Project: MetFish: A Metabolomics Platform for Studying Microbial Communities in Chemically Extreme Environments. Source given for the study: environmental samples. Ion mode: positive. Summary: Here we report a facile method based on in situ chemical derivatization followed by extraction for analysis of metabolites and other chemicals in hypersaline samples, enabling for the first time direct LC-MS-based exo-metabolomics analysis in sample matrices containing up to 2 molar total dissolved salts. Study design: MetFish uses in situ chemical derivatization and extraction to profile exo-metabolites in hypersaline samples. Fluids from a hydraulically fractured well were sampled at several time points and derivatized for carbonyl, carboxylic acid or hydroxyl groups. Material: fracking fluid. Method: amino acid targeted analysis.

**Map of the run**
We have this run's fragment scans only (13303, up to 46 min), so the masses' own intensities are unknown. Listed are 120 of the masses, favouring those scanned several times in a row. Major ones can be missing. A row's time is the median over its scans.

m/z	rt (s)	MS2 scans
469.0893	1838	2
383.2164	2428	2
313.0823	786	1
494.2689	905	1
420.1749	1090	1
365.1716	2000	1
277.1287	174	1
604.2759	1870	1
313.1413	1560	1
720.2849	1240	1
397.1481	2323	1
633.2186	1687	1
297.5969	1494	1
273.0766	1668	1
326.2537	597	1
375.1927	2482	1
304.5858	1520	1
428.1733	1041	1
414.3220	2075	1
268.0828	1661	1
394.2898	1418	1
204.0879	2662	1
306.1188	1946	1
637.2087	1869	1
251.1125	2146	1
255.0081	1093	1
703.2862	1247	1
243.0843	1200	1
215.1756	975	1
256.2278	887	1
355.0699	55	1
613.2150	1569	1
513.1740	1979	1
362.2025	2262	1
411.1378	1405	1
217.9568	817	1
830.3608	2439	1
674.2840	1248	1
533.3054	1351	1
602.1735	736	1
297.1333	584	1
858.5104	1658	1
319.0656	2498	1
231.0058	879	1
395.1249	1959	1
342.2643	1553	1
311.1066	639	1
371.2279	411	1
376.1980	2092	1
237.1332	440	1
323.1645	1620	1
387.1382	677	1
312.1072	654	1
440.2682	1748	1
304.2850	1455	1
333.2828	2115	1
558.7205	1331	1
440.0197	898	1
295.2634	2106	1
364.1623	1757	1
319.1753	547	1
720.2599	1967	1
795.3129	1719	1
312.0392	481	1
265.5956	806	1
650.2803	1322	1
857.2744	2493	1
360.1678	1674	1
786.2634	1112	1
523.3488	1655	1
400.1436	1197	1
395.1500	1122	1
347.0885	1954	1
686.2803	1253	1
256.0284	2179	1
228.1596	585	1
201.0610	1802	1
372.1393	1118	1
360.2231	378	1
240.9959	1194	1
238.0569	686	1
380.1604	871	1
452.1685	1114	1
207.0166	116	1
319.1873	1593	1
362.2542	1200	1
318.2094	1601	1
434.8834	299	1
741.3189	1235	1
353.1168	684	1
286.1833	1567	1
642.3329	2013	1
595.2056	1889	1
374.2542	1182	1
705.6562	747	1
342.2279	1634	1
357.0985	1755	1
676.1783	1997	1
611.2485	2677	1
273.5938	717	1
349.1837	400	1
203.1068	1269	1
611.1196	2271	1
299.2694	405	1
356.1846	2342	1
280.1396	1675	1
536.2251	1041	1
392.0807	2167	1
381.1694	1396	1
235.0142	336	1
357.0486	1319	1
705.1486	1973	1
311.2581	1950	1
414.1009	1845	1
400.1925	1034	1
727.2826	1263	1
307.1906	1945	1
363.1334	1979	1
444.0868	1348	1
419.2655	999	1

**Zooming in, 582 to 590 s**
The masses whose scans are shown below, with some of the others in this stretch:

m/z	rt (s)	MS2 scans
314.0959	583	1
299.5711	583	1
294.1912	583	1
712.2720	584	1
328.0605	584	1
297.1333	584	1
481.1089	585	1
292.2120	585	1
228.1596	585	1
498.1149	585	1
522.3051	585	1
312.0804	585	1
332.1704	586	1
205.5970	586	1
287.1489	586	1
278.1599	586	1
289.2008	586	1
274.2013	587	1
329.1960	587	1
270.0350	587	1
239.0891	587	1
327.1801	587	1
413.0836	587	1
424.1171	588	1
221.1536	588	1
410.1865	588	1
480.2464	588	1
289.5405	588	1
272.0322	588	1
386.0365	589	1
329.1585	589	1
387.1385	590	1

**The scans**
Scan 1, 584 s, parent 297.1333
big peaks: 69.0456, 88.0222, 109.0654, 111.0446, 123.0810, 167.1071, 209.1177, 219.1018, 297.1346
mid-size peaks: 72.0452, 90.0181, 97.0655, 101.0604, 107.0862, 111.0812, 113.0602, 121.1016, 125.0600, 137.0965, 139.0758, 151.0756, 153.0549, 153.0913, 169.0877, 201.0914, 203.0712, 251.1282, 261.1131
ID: C15H21O6+; most likely C15H20O6 as [M+H]+. No structure assigned. (p = 0.93).
Peak assignments: m/z 297.1346 C15H21O6+ (precursor); m/z 261.1131 C15H17O4+; m/z 251.1282 C14H19O4+; m/z 219.1018 C13H15O3+; m/z 209.1177 C12H17O3+; m/z 203.0712 C12H11O3+; m/z 201.0914 C13H13O2+; m/z 169.0877 C9H13O3+; m/z 167.1071 C10H15O2+; m/z 153.0913 C9H13O2+; m/z 153.0549 C8H9O3+; m/z 151.0756 C9H11O2+; m/z 139.0758 C8H11O2+; m/z 137.0965 C9H13O+; m/z 125.0600 C7H9O2+; m/z 123.0810 C8H11O+; m/z 121.1016 C9H13+; m/z 113.0602 C6H9O2+; m/z 111.0812 C7H11O+; m/z 111.0446 C6H7O2+; m/z 109.0654 C7H9O+; m/z 107.0862 C8H11+; m/z 101.0604 C5H9O2+; m/z 97.0655 C6H9O+

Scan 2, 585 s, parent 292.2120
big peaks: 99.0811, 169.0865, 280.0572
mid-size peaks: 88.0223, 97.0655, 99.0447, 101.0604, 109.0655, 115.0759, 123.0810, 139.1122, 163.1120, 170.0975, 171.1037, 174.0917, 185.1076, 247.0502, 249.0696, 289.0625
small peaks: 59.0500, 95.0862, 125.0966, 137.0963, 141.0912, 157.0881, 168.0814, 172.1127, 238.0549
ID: The ion is C14H30NO5+. Another ion of the same compound would help confirm this.

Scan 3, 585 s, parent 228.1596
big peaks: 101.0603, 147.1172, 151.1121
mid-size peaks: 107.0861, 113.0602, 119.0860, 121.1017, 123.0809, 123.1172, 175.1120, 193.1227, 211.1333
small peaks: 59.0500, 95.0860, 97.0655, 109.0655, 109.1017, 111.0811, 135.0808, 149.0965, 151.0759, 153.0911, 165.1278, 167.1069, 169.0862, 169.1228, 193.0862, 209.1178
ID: The ion is C12H22NO3+. (p = 1.00).
Peak assignments: m/z 211.1333 C12H19O3+; m/z 193.1227 C12H17O2+; m/z 175.1120 C12H15O+; m/z 169.1228 C10H17O2+; m/z 169.0862 C9H13O3+; m/z 167.1069 C10H15O2+; m/z 165.1278 C11H17O+; m/z 153.0911 C9H13O2+; m/z 151.1121 C10H15O+; m/z 151.0759 C9H11O2+; m/z 149.0965 C10H13O+; m/z 147.1172 C11H15+; m/z 135.0808 C9H11O+; m/z 123.1172 C9H15+; m/z 123.0809 C8H11O+; m/z 121.1017 C9H13+; m/z 119.0860 C9H11+; m/z 113.0602 C6H9O2+; m/z 111.0811 C7H11O+; m/z 109.1017 C8H13+; m/z 109.0655 C7H9O+; m/z 107.0861 C8H11+; m/z 101.0603 C5H9O2+; m/z 97.0655 C6H9O+; m/z 95.0860 C7H11+; m/z 59.0500 C3H7O+

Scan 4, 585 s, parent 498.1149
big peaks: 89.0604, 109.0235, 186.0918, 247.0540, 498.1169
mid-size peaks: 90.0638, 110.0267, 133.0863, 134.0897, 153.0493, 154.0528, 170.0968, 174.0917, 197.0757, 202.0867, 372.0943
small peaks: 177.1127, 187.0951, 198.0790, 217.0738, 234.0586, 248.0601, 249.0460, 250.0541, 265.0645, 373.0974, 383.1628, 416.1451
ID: By mass alone: 89.0604 C4H9O2+.

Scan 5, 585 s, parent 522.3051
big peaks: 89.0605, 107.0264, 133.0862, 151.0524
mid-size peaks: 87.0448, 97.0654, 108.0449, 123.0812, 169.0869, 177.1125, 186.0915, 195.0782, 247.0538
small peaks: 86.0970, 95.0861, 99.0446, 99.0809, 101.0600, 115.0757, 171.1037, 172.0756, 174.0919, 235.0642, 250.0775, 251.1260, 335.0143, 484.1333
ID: By mass alone: 123.0812 C8H11O+, 115.0757 C6H11O2+, 108.0449 C6H6NO+, 101.0600 C5H9O2+, 99.0446 C5H7O2+, 97.0654 C6H9O+, 89.0605 C4H9O2+, 87.0448 C4H7O2+, 86.0970 C5H12N+.

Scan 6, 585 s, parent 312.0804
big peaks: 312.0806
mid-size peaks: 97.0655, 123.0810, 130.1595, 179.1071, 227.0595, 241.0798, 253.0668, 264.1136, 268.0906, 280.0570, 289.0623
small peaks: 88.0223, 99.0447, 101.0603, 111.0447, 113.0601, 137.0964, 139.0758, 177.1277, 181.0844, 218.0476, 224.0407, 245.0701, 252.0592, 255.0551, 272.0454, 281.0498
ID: Mass differences fit CO2 to 268.0906, C2H4O2 to 252.0592. By mass alone: 111.0447 C6H7O2+, 101.0603 C5H9O2+, 99.0447 C5H7O2+, 97.0655 C6H9O+.

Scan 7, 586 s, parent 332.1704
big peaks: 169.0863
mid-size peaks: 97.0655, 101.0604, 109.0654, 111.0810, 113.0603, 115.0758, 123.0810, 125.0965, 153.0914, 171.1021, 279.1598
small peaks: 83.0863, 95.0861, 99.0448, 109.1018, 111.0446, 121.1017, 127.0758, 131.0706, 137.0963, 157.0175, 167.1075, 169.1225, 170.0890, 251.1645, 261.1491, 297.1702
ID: C15H26NO7+; most likely C15H22O7 as [M+NH4]+. No structure assigned. (p = 0.92).
Peak assignments: m/z 169.1225 C10H17O2+; m/z 169.0863 C9H13O3+; m/z 167.1075 C10H15O2+; m/z 153.0914 C9H13O2+; m/z 137.0963 C9H13O+; m/z 131.0706 C6H11O3+; m/z 127.0758 C7H11O2+; m/z 125.0965 C8H13O+; m/z 123.0810 C8H11O+; m/z 121.1017 C9H13+; m/z 115.0758 C6H11O2+; m/z 113.0603 C6H9O2+; m/z 111.0810 C7H11O+; m/z 111.0446 C6H7O2+; m/z 109.1018 C8H13+; m/z 109.0654 C7H9O+; m/z 101.0604 C5H9O2+; m/z 99.0448 C5H7O2+; m/z 97.0655 C6H9O+; m/z 95.0861 C7H11+; m/z 83.0863 C6H11+

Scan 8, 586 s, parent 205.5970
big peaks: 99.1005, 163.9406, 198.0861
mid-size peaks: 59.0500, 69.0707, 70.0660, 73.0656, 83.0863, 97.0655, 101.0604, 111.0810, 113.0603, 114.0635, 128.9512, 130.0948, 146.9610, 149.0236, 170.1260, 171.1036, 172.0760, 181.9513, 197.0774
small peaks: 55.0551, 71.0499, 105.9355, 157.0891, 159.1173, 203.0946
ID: No confident match or formula.

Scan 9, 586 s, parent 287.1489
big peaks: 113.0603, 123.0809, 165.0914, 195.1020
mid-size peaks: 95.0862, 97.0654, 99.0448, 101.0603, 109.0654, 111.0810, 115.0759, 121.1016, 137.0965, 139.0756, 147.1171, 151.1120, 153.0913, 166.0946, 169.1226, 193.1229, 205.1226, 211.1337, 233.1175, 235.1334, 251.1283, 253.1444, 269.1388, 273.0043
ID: Ion formula probably C14H23O6+. (p = 0.66).
Peak assignments: m/z 269.1388 C14H21O5+; m/z 251.1283 C14H19O4+; m/z 233.1175 C14H17O3+; m/z 211.1337 C12H19O3+; m/z 205.1226 C13H17O2+; m/z 195.1020 C11H15O3+; m/z 193.1229 C12H17O2+; m/z 169.1226 C10H17O2+; m/z 165.0914 C10H13O2+; m/z 153.0913 C9H13O2+; m/z 151.1120 C10H15O+; m/z 147.1171 C11H15+; m/z 139.0756 C8H11O2+; m/z 137.0965 C9H13O+; m/z 123.0809 C8H11O+; m/z 121.1016 C9H13+; m/z 115.0759 C6H11O2+; m/z 113.0603 C6H9O2+; m/z 111.0810 C7H11O+; m/z 109.0654 C7H9O+; m/z 101.0603 C5H9O2+; m/z 99.0448 C5H7O2+; m/z 97.0654 C6H9O+; m/z 95.0862 C7H11+

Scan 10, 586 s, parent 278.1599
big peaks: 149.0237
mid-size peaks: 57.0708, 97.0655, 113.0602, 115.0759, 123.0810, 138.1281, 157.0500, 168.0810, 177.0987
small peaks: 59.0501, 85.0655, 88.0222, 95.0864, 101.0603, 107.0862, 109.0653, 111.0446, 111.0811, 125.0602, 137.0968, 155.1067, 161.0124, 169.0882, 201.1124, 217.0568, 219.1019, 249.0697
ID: Ion formula probably C12H24NO6+. Another ion of the same compound would help confirm this. (p = 0.79).
Peak assignments: m/z 201.1124 C10H17O4+; m/z 155.1067 C9H15O2+; m/z 149.0237 C8H5O3+; m/z 138.1281 C9H16N+; m/z 137.0968 C9H13O+; m/z 125.0602 C7H9O2+; m/z 123.0810 C8H11O+; m/z 115.0759 C6H11O2+; m/z 113.0602 C6H9O2+; m/z 111.0811 C7H11O+; m/z 111.0446 C6H7O2+; m/z 109.0653 C7H9O+; m/z 107.0862 C8H11+; m/z 101.0603 C5H9O2+; m/z 97.0655 C6H9O+; m/z 95.0864 C7H11+; m/z 85.0655 C5H9O+; m/z 59.0501 C3H7O+; m/z 57.0708 C4H9+

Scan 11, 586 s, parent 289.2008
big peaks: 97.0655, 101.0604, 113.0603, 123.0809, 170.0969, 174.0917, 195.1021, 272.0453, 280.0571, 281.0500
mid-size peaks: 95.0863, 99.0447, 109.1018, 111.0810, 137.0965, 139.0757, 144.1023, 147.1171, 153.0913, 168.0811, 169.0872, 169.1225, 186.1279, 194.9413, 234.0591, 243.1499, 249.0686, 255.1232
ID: By mass alone: 113.0603 C6H9O2+, 111.0810 C7H11O+, 109.1018 C8H13+, 101.0604 C5H9O2+, 99.0447 C5H7O2+, 97.0655 C6H9O+, 95.0863 C7H11+.

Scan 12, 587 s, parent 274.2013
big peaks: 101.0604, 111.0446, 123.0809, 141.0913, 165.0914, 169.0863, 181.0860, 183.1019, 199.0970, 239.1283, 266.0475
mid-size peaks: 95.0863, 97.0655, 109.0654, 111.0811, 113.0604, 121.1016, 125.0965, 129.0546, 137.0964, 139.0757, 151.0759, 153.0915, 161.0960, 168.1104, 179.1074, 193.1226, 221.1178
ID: The ion is C14H28NO4+. (p = 0.93).
Peak assignments: m/z 193.1226 C12H17O2+; m/z 179.1074 C11H15O2+; m/z 161.0960 C11H13O+; m/z 141.0913 C8H13O2+; m/z 139.0757 C8H11O2+; m/z 137.0964 C9H13O+; m/z 129.0546 C6H9O3+; m/z 125.0965 C8H13O+; m/z 123.0809 C8H11O+; m/z 121.1016 C9H13+; m/z 113.0604 C6H9O2+; m/z 111.0811 C7H11O+; m/z 111.0446 C6H7O2+; m/z 109.0654 C7H9O+; m/z 101.0604 C5H9O2+; m/z 97.0655 C6H9O+; m/z 95.0863 C7H11+

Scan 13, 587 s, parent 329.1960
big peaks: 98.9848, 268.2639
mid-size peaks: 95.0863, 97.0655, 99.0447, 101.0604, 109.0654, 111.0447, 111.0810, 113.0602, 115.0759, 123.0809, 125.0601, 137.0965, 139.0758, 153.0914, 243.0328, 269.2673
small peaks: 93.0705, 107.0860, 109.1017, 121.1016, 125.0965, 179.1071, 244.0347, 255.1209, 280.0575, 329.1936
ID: Ion formula probably C17H29O6+. (p = 0.52).
Peak assignments: m/z 179.1071 C11H15O2+; m/z 153.0914 C9H13O2+; m/z 139.0758 C8H11O2+; m/z 137.0965 C9H13O+; m/z 125.0965 C8H13O+; m/z 125.0601 C7H9O2+; m/z 123.0809 C8H11O+; m/z 121.1016 C9H13+; m/z 115.0759 C6H11O2+; m/z 113.0602 C6H9O2+; m/z 111.0810 C7H11O+; m/z 111.0447 C6H7O2+; m/z 109.1017 C8H13+; m/z 109.0654 C7H9O+; m/z 107.0860 C8H11+; m/z 101.0604 C5H9O2+; m/z 99.0447 C5H7O2+; m/z 97.0655 C6H9O+; m/z 95.0863 C7H11+; m/z 93.0705 C7H9+

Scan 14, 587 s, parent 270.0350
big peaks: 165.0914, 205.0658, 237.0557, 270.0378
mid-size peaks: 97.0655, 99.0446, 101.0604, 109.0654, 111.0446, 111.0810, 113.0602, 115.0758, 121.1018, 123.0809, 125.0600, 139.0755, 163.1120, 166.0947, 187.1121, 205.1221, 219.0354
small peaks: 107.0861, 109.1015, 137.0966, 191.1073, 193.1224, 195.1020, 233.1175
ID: Tentative formulas, best first: C12H13ClNO2S+ 0.67. The first would be C12H12ClNO2S as [M+H]+. If C12H13ClNO2S+: fragment formulas: 165.0914 C10H13O2+, 139.0755 C8H11O2+, 137.0966 C9H13O+, 125.0600 C7H9O2+, 123.0809 C8H11O+, 121.1018 C9H13+, 115.0758 C6H11O2+, 113.0602 C6H9O2+, 111.0810 C7H11O+, 111.0446 C6H7O2+, 109.0654 C7H9O+, 107.0861 C8H11+, 101.0604 C5H9O2+, 99.0446 C5H7O2+, 97.0655 C6H9O+.

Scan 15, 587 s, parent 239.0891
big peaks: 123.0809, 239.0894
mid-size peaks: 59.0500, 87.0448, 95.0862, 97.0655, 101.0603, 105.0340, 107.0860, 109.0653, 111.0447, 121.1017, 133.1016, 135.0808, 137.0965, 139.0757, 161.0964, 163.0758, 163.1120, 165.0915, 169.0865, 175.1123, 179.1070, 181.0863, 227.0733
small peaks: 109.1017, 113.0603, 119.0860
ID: Ion formula probably C10H16NaO5+. Another ion of the same compound would help confirm this. (p = 0.88).
Peak assignments: m/z 239.0894 C10H16NaO5+ (precursor); m/z 181.0863 C10H13O3+; m/z 169.0865 C9H13O3+; m/z 165.0915 C10H13O2+; m/z 163.0758 C10H11O2+; m/z 139.0757 C8H11O2+; m/z 137.0965 C9H13O+; m/z 135.0808 C9H11O+; m/z 123.0809 C8H11O+; m/z 121.1017 C9H13+; m/z 119.0860 C9H11+; m/z 113.0603 C6H9O2+; m/z 111.0447 C6H7O2+; m/z 109.1017 C8H13+; m/z 109.0653 C7H9O+; m/z 107.0860 C8H11+; m/z 105.0340 C7H5O+; m/z 101.0603 C5H9O2+; m/z 97.0655 C6H9O+; m/z 95.0862 C7H11+; m/z 87.0448 C4H7O2+; m/z 59.0500 C3H7O+

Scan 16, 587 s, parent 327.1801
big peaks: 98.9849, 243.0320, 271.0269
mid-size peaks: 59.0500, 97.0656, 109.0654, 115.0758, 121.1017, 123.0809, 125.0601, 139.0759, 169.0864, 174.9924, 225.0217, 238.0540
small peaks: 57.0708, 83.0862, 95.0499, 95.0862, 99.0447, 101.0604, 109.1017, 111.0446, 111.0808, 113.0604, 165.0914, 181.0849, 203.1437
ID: Tentatively 8-Cyclopentyl-1,3-dipropylxanthine, CCCn1c(=O)c2nc(C3CCCC3)[nH]c2n(CCC)c1=O (C16H24N4O2, [M+Na]+). (p = 0.62).
Possible structures for C16H24N4O2 [M+Na]+ (probability): 8-Cyclopentyl-1,3-dipropylxanthine, CCCn1c(=O)c2nc(C3CCCC3)[nH]c2n(CCC)c1=O: 0.62; other: 0.38
Peak assignments: m/z 203.1437 C14H19O+; m/z 165.0914 C10H13O2+; m/z 139.0759 C8H11O2+; m/z 125.0601 C7H9O2+; m/z 123.0809 C8H11O+; m/z 121.1017 C9H13+; m/z 115.0758 C6H11O2+; m/z 113.0604 C6H9O2+; m/z 111.0808 C7H11O+; m/z 111.0446 C6H7O2+; m/z 109.1017 C8H13+; m/z 109.0654 C7H9O+; m/z 101.0604 C5H9O2+; m/z 99.0447 C5H7O2+; m/z 97.0656 C6H9O+; m/z 95.0862 C7H11+; m/z 95.0499 C6H7O+; m/z 83.0862 C6H11+; m/z 59.0500 C3H7O+; m/z 57.0708 C4H9+

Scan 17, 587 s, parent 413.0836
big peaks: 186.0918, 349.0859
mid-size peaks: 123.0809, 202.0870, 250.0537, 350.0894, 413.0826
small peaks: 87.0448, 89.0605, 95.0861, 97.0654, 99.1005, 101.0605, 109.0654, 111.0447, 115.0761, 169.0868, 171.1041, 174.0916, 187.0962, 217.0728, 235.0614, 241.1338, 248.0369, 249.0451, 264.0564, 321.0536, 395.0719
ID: By mass alone: 123.0809 C8H11O+, 115.0761 C6H11O2+, 111.0447 C6H7O2+, 109.0654 C7H9O+, 101.0605 C5H9O2+, 97.0654 C6H9O+, 95.0861 C7H11+, 89.0605 C4H9O2+, 87.0448 C4H7O2+.

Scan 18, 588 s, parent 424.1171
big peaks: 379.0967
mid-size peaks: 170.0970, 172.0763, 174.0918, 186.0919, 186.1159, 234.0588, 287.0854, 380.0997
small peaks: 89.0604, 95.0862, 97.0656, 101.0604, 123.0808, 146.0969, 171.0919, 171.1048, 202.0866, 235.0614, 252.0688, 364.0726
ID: Mass differences fit CH3NO to 379.0967. By mass alone: 123.0808 C8H11O+, 97.0656 C6H9O+. Tentative formulas, best first: C18H22N3O7S+ 0.18.

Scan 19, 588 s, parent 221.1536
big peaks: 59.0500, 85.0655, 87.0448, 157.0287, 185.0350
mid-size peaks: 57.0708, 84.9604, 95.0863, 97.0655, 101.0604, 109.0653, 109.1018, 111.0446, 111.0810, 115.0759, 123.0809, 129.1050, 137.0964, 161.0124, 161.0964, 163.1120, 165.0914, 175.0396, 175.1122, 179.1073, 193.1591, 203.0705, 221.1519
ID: The ion is C14H21O2+. (p = 0.96).
Possible structures for C14H20O2 [M+H]+ (probability): 3,5-Di-tert-butyl-o-benzoquinone, CC(C)(C)C1=CC(=O)C(=O)C(C(C)(C)C)=C1: 0.38; other: 0.62
Peak assignments: m/z 193.1591 C13H21O+; m/z 179.1073 C11H15O2+; m/z 175.1122 C12H15O+; m/z 165.0914 C10H13O2+; m/z 163.1120 C11H15O+; m/z 161.0964 C11H13O+; m/z 137.0964 C9H13O+; m/z 123.0809 C8H11O+; m/z 115.0759 C6H11O2+; m/z 111.0810 C7H11O+; m/z 111.0446 C6H7O2+; m/z 109.1018 C8H13+; m/z 109.0653 C7H9O+; m/z 101.0604 C5H9O2+; m/z 97.0655 C6H9O+; m/z 95.0863 C7H11+; m/z 87.0448 C4H7O2+; m/z 85.0655 C5H9O+; m/z 59.0500 C3H7O+; m/z 57.0708 C4H9+

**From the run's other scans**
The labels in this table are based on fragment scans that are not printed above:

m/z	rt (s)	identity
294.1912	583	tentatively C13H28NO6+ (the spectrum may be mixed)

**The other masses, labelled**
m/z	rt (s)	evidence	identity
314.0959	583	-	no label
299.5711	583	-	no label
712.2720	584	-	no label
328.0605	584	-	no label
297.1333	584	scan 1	probably C15H20O6 [M+H]+
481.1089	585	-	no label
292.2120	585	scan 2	probably C14H30NO5+
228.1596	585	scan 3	C12H22NO3+
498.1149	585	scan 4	no label
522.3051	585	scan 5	no label
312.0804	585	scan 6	no label
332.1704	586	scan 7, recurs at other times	probably C15H22O7 [M+NH4]+ (perhaps background, or a peak's tail)
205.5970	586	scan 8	no label
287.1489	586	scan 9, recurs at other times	tentatively C14H23O6+ (perhaps background, or a peak's tail)
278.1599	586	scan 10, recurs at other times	tentatively C12H24NO6+ (perhaps background, or a peak's tail)
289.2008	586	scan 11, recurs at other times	no label (perhaps background, or a peak's tail)
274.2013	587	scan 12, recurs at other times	C14H28NO4+ (perhaps background, or a peak's tail)
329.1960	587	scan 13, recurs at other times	tentatively C17H29O6+ (perhaps background, or a peak's tail)
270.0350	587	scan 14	no label
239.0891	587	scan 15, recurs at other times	tentatively C10H16NaO5+ (perhaps background, or a peak's tail)
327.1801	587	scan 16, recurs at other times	tentatively 8-Cyclopentyl-1,3-dipropylxanthine, C16H24N4O2 [M+Na]+ (perhaps background, or a peak's tail)
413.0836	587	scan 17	no label
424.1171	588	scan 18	no label
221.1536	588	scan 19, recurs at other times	C14H21O2+ (perhaps background, or a peak's tail)
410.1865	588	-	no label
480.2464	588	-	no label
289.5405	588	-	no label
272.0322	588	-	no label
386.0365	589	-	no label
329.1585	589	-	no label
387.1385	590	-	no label